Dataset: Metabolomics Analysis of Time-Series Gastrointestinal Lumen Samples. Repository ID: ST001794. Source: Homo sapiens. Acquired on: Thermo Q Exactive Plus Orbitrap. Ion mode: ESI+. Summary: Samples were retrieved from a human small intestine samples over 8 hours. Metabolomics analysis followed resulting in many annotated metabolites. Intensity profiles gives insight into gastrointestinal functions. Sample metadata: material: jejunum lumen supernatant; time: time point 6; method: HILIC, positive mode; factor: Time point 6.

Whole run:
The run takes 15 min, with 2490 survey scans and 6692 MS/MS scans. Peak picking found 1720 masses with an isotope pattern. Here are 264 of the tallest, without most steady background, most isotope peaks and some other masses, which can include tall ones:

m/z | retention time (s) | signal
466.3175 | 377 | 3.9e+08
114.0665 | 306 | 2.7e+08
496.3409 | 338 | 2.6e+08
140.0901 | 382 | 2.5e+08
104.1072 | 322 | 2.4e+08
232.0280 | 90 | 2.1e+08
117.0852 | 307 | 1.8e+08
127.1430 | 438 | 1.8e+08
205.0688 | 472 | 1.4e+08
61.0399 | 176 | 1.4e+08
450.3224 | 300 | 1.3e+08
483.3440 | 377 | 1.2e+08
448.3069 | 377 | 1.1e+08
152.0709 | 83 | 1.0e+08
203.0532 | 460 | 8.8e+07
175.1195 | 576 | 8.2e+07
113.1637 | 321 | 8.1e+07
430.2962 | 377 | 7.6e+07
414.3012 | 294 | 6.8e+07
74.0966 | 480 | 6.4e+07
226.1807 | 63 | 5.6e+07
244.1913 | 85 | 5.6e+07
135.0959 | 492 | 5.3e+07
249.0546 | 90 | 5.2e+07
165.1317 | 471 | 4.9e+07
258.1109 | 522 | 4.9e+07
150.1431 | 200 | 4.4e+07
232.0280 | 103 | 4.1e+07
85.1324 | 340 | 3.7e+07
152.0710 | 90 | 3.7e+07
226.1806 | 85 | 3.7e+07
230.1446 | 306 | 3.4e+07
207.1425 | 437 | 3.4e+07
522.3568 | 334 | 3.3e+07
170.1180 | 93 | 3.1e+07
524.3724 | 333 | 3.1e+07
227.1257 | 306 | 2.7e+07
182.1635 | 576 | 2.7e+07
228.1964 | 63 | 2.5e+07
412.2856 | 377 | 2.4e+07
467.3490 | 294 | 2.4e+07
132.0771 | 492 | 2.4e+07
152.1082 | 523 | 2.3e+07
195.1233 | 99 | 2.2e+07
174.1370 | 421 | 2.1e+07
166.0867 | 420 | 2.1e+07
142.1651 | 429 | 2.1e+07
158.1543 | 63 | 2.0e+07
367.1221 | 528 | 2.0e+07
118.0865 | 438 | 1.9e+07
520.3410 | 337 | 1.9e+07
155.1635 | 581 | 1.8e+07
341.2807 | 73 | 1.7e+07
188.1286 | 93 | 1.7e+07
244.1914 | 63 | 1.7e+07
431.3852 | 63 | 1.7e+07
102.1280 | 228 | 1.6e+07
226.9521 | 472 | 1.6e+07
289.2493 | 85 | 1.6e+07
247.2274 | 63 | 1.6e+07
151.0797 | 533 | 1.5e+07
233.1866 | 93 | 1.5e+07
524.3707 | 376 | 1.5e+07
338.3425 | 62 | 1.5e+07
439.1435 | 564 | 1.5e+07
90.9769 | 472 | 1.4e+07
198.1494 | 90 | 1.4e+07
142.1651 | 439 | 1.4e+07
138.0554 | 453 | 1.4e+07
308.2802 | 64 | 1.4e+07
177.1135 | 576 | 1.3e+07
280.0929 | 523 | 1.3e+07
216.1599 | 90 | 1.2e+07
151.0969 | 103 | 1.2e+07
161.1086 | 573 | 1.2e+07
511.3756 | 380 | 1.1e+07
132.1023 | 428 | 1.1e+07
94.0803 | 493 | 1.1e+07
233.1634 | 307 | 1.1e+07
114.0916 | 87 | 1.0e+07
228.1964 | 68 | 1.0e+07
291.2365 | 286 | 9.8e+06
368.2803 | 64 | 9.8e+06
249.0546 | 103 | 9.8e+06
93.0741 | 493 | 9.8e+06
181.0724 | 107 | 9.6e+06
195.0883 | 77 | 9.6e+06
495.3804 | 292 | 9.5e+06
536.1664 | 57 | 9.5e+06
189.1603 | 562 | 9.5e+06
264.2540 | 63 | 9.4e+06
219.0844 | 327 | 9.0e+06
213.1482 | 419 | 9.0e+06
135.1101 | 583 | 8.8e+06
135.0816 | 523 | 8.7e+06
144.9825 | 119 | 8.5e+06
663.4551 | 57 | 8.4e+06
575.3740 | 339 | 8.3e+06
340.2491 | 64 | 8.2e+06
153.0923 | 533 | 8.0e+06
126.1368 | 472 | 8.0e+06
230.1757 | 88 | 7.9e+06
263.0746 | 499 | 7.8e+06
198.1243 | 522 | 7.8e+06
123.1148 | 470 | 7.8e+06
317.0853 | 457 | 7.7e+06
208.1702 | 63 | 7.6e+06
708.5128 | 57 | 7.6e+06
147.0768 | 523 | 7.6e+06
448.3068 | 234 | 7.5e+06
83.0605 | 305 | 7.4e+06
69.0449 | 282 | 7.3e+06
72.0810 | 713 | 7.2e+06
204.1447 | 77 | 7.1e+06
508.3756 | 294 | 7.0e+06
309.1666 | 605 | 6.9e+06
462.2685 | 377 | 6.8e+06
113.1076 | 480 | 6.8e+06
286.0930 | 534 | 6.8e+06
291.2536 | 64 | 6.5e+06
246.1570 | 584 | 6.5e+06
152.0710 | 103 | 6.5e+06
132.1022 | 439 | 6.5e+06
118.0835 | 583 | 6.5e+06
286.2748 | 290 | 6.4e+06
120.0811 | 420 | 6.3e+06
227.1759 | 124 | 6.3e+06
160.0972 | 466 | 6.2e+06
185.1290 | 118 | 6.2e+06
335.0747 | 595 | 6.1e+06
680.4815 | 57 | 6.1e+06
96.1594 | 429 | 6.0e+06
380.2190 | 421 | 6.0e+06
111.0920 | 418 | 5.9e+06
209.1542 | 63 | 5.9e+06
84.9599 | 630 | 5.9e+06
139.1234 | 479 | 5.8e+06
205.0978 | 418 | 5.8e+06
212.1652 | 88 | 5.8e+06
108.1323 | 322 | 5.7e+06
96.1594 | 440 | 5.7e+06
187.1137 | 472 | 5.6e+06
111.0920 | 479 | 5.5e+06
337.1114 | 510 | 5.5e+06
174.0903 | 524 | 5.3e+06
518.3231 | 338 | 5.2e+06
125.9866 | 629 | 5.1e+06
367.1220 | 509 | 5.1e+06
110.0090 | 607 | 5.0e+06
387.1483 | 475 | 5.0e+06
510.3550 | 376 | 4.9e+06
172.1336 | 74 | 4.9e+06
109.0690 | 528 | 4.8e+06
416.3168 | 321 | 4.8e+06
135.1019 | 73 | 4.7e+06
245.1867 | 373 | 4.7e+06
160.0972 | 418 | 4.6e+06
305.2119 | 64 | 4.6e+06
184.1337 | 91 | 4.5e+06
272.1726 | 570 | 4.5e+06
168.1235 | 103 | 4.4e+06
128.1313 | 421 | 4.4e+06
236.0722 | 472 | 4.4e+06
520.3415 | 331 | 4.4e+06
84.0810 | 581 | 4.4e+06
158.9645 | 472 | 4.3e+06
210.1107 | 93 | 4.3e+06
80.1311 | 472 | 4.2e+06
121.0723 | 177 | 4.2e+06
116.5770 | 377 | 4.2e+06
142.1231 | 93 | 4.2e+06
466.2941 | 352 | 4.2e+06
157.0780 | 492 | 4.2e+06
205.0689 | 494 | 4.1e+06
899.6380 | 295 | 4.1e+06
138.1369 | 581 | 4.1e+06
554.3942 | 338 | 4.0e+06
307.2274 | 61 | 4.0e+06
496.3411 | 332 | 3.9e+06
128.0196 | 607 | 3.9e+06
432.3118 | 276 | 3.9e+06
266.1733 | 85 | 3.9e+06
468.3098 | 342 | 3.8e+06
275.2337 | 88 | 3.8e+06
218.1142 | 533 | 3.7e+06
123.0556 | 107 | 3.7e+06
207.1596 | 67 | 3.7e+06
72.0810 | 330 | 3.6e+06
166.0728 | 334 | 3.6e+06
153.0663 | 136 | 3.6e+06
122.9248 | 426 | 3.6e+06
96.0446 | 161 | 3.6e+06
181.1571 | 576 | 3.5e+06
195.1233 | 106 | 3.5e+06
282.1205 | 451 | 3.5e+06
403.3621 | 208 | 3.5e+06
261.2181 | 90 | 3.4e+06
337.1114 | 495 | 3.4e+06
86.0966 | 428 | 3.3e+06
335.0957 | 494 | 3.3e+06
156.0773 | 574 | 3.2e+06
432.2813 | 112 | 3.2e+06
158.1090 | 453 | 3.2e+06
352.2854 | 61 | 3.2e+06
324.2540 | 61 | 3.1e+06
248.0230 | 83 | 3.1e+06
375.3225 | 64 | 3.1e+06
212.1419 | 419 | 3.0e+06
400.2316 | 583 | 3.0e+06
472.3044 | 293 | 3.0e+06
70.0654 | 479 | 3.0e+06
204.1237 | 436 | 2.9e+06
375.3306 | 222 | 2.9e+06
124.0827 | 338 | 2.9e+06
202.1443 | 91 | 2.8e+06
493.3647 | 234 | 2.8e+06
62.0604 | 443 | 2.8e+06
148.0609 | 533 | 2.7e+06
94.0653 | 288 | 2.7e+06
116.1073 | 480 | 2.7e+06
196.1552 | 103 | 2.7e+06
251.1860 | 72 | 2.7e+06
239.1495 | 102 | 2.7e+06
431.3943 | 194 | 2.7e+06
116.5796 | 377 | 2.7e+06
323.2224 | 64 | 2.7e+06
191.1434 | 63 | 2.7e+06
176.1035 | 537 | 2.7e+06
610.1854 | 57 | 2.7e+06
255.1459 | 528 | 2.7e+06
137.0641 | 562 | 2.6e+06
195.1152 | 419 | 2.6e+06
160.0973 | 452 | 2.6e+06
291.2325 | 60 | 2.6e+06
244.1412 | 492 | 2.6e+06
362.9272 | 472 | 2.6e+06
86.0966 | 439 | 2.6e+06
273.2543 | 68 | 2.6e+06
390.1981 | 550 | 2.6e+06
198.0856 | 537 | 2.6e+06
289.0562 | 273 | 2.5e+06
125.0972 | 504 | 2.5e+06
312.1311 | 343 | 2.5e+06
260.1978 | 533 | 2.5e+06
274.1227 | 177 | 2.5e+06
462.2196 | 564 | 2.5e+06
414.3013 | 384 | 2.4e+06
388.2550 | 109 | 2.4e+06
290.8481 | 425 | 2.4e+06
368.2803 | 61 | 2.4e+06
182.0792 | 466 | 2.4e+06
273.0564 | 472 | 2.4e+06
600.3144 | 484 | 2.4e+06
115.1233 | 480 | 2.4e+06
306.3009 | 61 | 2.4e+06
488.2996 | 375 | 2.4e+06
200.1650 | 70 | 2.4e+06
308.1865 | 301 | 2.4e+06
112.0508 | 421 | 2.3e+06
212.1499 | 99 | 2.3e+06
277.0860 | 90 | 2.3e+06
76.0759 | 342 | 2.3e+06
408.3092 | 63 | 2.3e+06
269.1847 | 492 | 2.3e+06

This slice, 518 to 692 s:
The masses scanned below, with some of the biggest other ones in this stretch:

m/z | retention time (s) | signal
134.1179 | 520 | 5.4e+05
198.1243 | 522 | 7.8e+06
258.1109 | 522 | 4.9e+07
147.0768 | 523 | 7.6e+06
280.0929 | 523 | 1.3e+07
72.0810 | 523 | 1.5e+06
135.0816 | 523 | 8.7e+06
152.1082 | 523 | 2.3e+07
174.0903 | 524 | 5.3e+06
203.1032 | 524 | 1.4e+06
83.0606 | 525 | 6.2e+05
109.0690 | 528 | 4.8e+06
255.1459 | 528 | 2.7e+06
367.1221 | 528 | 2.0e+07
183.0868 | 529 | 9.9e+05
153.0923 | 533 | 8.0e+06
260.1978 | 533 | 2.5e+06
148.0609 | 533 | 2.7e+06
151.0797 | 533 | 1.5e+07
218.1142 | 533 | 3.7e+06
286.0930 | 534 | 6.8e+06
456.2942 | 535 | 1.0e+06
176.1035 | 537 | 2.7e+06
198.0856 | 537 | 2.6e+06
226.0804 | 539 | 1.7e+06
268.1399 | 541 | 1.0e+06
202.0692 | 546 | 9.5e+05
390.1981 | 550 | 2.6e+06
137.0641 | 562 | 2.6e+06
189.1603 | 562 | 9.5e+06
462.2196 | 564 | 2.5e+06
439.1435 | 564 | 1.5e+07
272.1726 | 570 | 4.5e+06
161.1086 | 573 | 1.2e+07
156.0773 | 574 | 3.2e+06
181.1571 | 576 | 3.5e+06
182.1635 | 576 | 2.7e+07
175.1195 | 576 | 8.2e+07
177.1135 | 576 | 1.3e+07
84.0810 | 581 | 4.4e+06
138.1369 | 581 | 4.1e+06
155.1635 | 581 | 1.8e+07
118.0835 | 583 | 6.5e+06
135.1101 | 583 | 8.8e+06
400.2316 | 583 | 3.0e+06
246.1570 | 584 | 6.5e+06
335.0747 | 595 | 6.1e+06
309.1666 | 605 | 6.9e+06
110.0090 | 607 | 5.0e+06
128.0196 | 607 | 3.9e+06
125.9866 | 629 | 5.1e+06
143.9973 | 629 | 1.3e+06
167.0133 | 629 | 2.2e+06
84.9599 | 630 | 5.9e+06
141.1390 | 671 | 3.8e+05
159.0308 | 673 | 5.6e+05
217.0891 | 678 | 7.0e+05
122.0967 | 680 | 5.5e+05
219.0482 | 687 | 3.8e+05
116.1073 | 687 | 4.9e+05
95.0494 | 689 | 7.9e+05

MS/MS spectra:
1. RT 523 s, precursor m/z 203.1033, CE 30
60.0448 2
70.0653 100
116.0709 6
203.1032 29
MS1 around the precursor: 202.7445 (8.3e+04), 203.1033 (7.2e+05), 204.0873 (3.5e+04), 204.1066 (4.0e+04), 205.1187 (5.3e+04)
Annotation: Likely formula C8H14N2O4 ([M+H]+, ion C8H15N2O4+). Confidence 1.00. Class: Carboxylic acids and derivatives.
Annotated peaks:
- 203.1032 C8H15N2O4+ precursor
- 116.0709 C5H10NO2+ (C3H5NO2 lost)
- 70.0653 C4H8N+

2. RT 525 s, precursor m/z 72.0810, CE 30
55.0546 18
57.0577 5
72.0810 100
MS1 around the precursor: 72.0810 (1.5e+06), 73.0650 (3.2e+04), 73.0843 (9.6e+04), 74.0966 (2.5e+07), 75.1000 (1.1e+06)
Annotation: Ion formula C4H10N+; adduct and structure open. Possibly formed in the source. Confidence 1.00.
Annotated peaks:
- 72.0810 C4H10N+ precursor
- 55.0546 C4H7+ (NH3 lost)

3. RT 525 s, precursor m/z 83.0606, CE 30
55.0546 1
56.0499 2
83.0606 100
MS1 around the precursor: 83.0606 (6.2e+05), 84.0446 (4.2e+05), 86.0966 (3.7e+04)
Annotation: Likely formula C4H6N2 ([M+H]+, ion C4H7N2+). Confidence 0.93.
Ranked candidates for C4H6N2 [M+H]+:
- Fomepizole, Cc1cn[nH]c1 0.35
- 4-methylimidazole, Cc1cnc[nH]1 0.05
- N-methylpyrazole, Cn1cccn1 0.04
- 5-methyl-1H-pyrazole, Cc1ccn[nH]1 0.03
- 1-Methylimidazole, Cn1ccnc1 0.03
- something else 0.50
Annotated peaks:
- 83.0606 C4H7N2+ precursor
- 56.0499 C3H6N+ (HCN lost)

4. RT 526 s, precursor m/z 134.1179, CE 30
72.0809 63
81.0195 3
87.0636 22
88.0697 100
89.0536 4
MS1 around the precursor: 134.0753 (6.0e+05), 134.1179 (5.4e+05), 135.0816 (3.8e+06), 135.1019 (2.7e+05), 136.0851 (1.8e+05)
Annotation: Likely formula C6H15NO2 ([M+H]+, ion C6H16NO2+). Much of the strong signal is not assigned to this ion. The spectrum may be mixed.

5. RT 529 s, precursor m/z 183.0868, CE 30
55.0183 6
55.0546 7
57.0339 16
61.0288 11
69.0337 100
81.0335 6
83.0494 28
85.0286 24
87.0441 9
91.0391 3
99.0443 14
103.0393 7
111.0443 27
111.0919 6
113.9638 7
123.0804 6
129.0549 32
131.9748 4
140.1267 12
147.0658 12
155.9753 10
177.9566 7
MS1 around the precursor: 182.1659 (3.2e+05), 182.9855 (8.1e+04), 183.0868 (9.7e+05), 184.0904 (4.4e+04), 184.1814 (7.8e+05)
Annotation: Tentative: Mannitol (C6H14O6, [M+H]+), OCC(O)C(O)C(O)C(O)CO, or a close isomer.
Annotated peaks:
- 147.0658 C6H11O4+ (2 H2O lost)
- 129.0549 C6H9O3+ (3 H2O lost)
- 111.0443 C6H7O2+
- 103.0393 C4H7O3+
- 99.0443 C5H7O2+
- 91.0391 C3H7O3+ (C3H8O3 lost)
- 87.0441 C4H7O2+
- 85.0286 C4H5O2+
- 83.0494 C5H7O+
- 81.0335 C5H5O+
- 69.0337 C4H5O+
- 61.0288 C2H5O2+
- 57.0339 C3H5O+
- 55.0546 C4H7+
- 55.0183 C3H3O+

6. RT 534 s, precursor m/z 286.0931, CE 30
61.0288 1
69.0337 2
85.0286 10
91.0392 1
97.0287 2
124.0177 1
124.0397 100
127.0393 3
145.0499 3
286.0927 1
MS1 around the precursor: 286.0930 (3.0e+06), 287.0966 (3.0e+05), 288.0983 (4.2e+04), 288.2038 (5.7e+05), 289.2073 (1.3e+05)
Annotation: Ion formula C12H16NO7+; adduct and structure open. Confidence 1.00.
Ranked candidates for C12H16NO7 [M]+:
- N-Glucosylnicotinate, O=C(O)c1ccc[n+](C2OC(CO)C(O)C(O)C2O)c1 0.42
- something else 0.58
Annotated peaks:
- 286.0927 C12H16NO7+ precursor
- 124.0397 C6H6NO2+
- 85.0286 C4H5O2+

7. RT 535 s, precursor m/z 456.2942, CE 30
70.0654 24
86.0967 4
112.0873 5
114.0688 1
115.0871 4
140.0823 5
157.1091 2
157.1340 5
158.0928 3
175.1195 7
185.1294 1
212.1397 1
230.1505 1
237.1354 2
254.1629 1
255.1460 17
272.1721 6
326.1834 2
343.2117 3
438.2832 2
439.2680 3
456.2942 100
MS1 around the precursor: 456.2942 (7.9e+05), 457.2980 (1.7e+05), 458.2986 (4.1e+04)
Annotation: Likely formula C20H37N7O5 ([M+H]+, ion C20H38N7O5+). Confidence 1.00.
Annotated peaks:
- 456.2942 C20H38N7O5+ precursor
- 439.2680 C20H35N6O5+ (NH3 lost)
- 438.2832 C20H36N7O4+ (H2O lost)
- 326.1834 C14H24N5O4+
- 272.1721 C11H22N5O3+
- 255.1460 C11H19N4O3+
- 237.1354 C11H17N4O2+
- 175.1195 C6H15N4O2+
- 158.0928 C6H12N3O2+
- 157.1340 C8H17N2O+
- 157.1091 C6H13N4O+
- 140.0823 C6H10N3O+
- 115.0871 C5H11N2O+
- 112.0873 C5H10N3+
- 86.0967 C5H12N+
- 70.0654 C4H8N+

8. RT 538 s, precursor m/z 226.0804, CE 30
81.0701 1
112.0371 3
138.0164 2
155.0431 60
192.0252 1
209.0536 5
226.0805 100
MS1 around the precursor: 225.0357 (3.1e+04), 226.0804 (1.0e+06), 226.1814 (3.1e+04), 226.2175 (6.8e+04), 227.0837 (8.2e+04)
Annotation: Likely formula C7H13N3O4 ([M+Na]+, ion C7H13N3NaO4+). Confidence 0.99. Class: Carboxylic acids and derivatives.
Ranked candidates for C7H13N3O4 [M+Na]+:
- ala-asn, CC(N)C(=O)NC(CC(N)=O)C(=O)O 0.26
- Asn-Ala, CC(NC(=O)C(N)CC(N)=O)C(=O)O 0.07
- something else 0.67
Annotated peaks:
- 226.0805 C7H13N3NaO4+ precursor
- 209.0536 C7H10N2NaO4+ (NH3 lost)
- 155.0431 C4H8N2NaO3+ (C3H5NO lost)
- 112.0371 C3H7NNaO2+

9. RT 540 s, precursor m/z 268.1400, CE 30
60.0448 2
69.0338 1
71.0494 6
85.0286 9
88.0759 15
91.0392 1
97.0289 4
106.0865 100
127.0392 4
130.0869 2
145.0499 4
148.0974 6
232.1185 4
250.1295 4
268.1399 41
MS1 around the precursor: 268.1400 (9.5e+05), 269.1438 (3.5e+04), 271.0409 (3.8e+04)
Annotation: Likely formula C10H21NO7 ([M+H]+, ion C10H22NO7+). Confidence 0.99.
Annotated peaks:
- 268.1399 C10H22NO7+ precursor
- 250.1295 C10H20NO6+ (H2O lost)
- 232.1185 C10H18NO5+ (2 H2O lost)
- 148.0974 C6H14NO3+
- 145.0499 C6H9O4+
- 127.0392 C6H7O3+
- 106.0865 C4H12NO2+
- 88.0759 C4H10NO+
- 85.0286 C4H5O2+
- 71.0494 C4H7O+

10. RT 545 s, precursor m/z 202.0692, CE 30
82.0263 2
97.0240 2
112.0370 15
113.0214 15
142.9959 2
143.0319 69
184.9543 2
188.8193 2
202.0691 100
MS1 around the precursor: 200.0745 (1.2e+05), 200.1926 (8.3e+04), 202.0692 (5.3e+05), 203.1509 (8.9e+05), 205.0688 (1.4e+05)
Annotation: Likely formula C6H13NO5 ([M+Na]+, ion C6H13NNaO5+). Confidence 0.99.
Annotated peaks:
- 202.0691 C6H13NNaO5+ precursor
- 143.0319 C4H8NaO4+ (C2H5NO lost)
- 113.0214 C3H6NaO3+ (C3H7NO2 lost)
- 112.0370 C3H7NNaO2+ (C3H6O3 lost)

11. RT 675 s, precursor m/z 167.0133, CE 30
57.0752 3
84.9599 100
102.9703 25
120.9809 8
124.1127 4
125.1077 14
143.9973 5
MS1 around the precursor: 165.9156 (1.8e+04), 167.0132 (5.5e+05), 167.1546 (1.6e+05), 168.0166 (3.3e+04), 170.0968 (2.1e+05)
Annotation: Likely inorganic or metal-containing ion. Confidence 0.80.

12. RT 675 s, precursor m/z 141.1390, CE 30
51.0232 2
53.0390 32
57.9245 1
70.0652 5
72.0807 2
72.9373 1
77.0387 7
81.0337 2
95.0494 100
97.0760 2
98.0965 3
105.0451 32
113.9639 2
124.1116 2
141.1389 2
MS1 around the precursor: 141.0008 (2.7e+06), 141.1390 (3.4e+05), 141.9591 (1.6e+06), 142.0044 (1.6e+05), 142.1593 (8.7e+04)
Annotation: Likely formula C8H16N2 ([M+H]+, ion C8H17N2+). Much of the strong signal is not assigned to this ion. The spectrum may be mixed.

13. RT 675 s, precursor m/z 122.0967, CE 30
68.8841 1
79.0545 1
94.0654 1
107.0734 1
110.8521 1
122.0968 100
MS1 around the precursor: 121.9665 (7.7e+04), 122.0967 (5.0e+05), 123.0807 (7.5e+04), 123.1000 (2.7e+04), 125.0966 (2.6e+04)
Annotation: Likely formula C8H11N ([M+H]+, ion C8H12N+). Confidence 0.84.
Ranked candidates for C8H11N [M+H]+:
- 5-Ethyl-2-methylpyridine, CCc1ccc(C)nc1 0.33
- 2,4,6-Trimethylpyridine, Cc1cc(C)nc(C)c1 0.09
- 4-ethylaniline, CCc1ccc(N)cc1 0.08
- something else 0.50
Annotated peaks:
- 122.0968 C8H12N+ precursor
- 107.0734 C7H9N+•
- 94.0654 C6H8N+ (C2H4 lost)
- 79.0545 C6H7+ (C2H5N lost)

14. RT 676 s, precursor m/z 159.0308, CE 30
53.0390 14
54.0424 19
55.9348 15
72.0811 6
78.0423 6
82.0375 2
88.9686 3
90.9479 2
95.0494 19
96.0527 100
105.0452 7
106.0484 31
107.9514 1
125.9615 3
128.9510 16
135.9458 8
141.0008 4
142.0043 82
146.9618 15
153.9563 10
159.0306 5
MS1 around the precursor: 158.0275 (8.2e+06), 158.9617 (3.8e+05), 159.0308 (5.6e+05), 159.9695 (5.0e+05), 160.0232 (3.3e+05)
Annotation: Losses from the precursor: NH3 to 142.0043. Fragments with one fitting formula: 95.0494 C6H7O+, 53.0390 C4H5+. No formula scored well. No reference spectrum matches.

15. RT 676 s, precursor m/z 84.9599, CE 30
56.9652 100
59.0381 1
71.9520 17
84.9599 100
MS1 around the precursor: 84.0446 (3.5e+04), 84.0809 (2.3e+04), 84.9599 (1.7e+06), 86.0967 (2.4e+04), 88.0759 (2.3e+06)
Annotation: Likely inorganic or metal-containing ion. A better scan would help confirm this. Confidence 0.78.

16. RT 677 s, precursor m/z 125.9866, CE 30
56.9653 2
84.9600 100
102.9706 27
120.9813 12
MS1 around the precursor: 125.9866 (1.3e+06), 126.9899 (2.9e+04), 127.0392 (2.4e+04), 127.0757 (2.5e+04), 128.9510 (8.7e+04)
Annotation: Probably not a sample metabolite as such: calcium adduct ion, CaC3H4NO2+. Confidence 0.65.

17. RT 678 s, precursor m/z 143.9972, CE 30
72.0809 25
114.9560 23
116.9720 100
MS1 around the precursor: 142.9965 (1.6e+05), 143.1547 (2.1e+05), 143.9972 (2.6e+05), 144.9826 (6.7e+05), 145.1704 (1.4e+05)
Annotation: Likely inorganic or metal-containing ion. A better scan would help confirm this. Confidence 0.78.

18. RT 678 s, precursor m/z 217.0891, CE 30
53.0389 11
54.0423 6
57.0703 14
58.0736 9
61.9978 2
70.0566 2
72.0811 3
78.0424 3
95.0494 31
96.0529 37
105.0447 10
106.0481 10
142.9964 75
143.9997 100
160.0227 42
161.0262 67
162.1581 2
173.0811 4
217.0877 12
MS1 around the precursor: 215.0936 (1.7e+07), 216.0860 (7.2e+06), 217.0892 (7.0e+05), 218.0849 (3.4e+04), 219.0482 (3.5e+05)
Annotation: Probably not a sample metabolite as such: magnesium adduct ion, MgC4H16N3O4Na+. Confidence 0.55.

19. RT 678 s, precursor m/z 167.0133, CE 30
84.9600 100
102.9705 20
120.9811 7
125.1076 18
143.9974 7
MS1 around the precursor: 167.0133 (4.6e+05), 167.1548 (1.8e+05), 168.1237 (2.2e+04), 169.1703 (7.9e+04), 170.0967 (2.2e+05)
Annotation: Likely inorganic or metal-containing ion. Confidence 0.80.

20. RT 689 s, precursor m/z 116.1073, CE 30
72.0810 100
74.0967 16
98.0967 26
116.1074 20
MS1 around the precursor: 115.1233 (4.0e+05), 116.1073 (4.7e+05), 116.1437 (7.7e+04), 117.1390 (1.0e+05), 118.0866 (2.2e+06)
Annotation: Ion formula C6H14NO+; adduct and structure open. Confidence 1.00.
Annotated peaks:
- 116.1074 C6H14NO+ precursor
- 98.0967 C6H12N+ (H2O lost)
- 74.0967 C4H12N+ (C2H2O lost)
- 72.0810 C4H10N+ (C2H4O lost)

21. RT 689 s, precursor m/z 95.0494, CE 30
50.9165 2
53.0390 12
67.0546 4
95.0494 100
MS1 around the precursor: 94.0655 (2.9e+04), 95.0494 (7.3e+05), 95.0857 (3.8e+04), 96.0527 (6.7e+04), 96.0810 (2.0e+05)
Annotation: Ion formula C6H7O+; adduct and structure open. Confidence 0.97.
Ranked candidates for C6H6O [M+H]+:
- 2-methyl-4-methylidenecyclobut-2-en-1-one, C=C1C=C(C)C1=O 0.06
- 1-ethynylcyclopropane-1-carbaldehyde, C#CC1(C=O)CC1 0.04
- something else 0.90
Annotated peaks:
- 95.0494 C6H7O+ precursor
- 67.0546 C5H7+ (CO lost)
- 53.0390 C4H5+ (C2H2O lost)

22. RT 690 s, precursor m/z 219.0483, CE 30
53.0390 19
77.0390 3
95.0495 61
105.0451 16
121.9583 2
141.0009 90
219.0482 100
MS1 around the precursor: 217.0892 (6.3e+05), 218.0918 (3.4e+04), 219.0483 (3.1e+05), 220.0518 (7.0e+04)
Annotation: Ion formula C12H11O2S+; adduct and structure open. Confidence 1.00.
Annotated peaks:
- 219.0482 C12H11O2S+ precursor
- 141.0009 C6H5O2S+ (C6H6 lost)
- 95.0495 C6H7O+
- 53.0390 C4H5+

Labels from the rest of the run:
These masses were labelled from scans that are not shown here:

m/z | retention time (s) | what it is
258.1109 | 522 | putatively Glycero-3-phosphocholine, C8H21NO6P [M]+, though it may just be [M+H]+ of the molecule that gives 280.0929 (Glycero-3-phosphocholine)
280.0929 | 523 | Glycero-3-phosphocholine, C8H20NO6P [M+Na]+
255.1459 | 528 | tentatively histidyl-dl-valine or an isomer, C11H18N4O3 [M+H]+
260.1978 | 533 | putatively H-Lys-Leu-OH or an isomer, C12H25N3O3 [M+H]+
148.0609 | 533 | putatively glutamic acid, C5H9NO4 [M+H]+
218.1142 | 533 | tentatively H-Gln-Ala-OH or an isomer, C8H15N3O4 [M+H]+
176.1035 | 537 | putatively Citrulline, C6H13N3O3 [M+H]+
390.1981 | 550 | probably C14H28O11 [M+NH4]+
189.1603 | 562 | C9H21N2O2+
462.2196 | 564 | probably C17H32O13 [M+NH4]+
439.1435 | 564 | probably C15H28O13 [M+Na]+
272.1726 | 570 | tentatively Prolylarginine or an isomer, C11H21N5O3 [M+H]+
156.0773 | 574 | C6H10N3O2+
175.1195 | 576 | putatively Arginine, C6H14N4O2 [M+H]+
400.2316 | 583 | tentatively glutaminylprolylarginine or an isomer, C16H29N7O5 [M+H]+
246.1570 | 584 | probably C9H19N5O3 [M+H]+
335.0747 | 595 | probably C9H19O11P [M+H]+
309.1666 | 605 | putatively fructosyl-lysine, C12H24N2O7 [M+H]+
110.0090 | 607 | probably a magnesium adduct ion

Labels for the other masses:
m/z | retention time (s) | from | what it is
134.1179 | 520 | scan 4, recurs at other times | probably C6H15NO2 [M+H]+ (the spectrum may be mixed) (perhaps background, or a peak's tail)
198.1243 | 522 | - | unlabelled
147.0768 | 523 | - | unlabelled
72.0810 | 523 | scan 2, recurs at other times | C4H10N+ (perhaps background, or a peak's tail)
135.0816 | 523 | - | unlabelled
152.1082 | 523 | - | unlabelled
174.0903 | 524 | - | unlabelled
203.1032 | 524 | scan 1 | probably C8H14N2O4 [M+H]+
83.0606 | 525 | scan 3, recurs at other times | probably C4H6N2 [M+H]+ (perhaps background, or a peak's tail)
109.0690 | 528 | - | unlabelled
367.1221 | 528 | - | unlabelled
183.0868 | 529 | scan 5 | tentatively Mannitol or an isomer, C6H14O6 [M+H]+
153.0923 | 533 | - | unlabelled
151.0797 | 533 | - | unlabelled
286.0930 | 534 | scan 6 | C12H16NO7+
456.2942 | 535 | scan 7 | probably C20H37N7O5 [M+H]+
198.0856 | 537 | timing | probably [M+Na]+ of the molecule that gives 176.1035 (putatively Citrulline)
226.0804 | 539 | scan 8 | probably C7H13N3O4 [M+Na]+
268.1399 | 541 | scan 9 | probably C10H21NO7 [M+H]+
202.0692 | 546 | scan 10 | probably C6H13NO5 [M+Na]+
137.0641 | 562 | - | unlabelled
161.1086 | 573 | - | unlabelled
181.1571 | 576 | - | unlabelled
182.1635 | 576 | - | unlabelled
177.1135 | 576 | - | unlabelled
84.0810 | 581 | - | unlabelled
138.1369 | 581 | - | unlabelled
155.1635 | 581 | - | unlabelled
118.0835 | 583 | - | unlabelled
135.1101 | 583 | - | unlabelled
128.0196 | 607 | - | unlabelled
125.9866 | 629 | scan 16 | probably a calcium adduct ion
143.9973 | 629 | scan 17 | probably an inorganic or metal-containing ion
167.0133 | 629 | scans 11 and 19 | probably an inorganic or metal-containing ion
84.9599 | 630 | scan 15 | probably an inorganic or metal-containing ion
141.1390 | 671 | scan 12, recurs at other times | probably C8H16N2 [M+H]+ (the spectrum may be mixed) (perhaps background, or a peak's tail)
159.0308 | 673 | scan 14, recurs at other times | unlabelled (perhaps background, or a peak's tail)
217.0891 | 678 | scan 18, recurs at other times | probably a magnesium adduct ion (perhaps background, or a peak's tail)
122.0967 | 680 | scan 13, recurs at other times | probably C8H11N [M+H]+ (perhaps background, or a peak's tail)
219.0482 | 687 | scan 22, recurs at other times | C12H11O2S+ (perhaps background, or a peak's tail)
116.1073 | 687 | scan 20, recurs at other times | C6H14NO+ (perhaps background, or a peak's tail)
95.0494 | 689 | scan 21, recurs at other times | C6H7O+ (perhaps background, or a peak's tail)

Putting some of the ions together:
- At 537 s, 2 masses probably come from one molecule, putatively Citrulline (C6H13N3O3): 176.1035 [M+H]+ and 198.0856 [M+Na]+.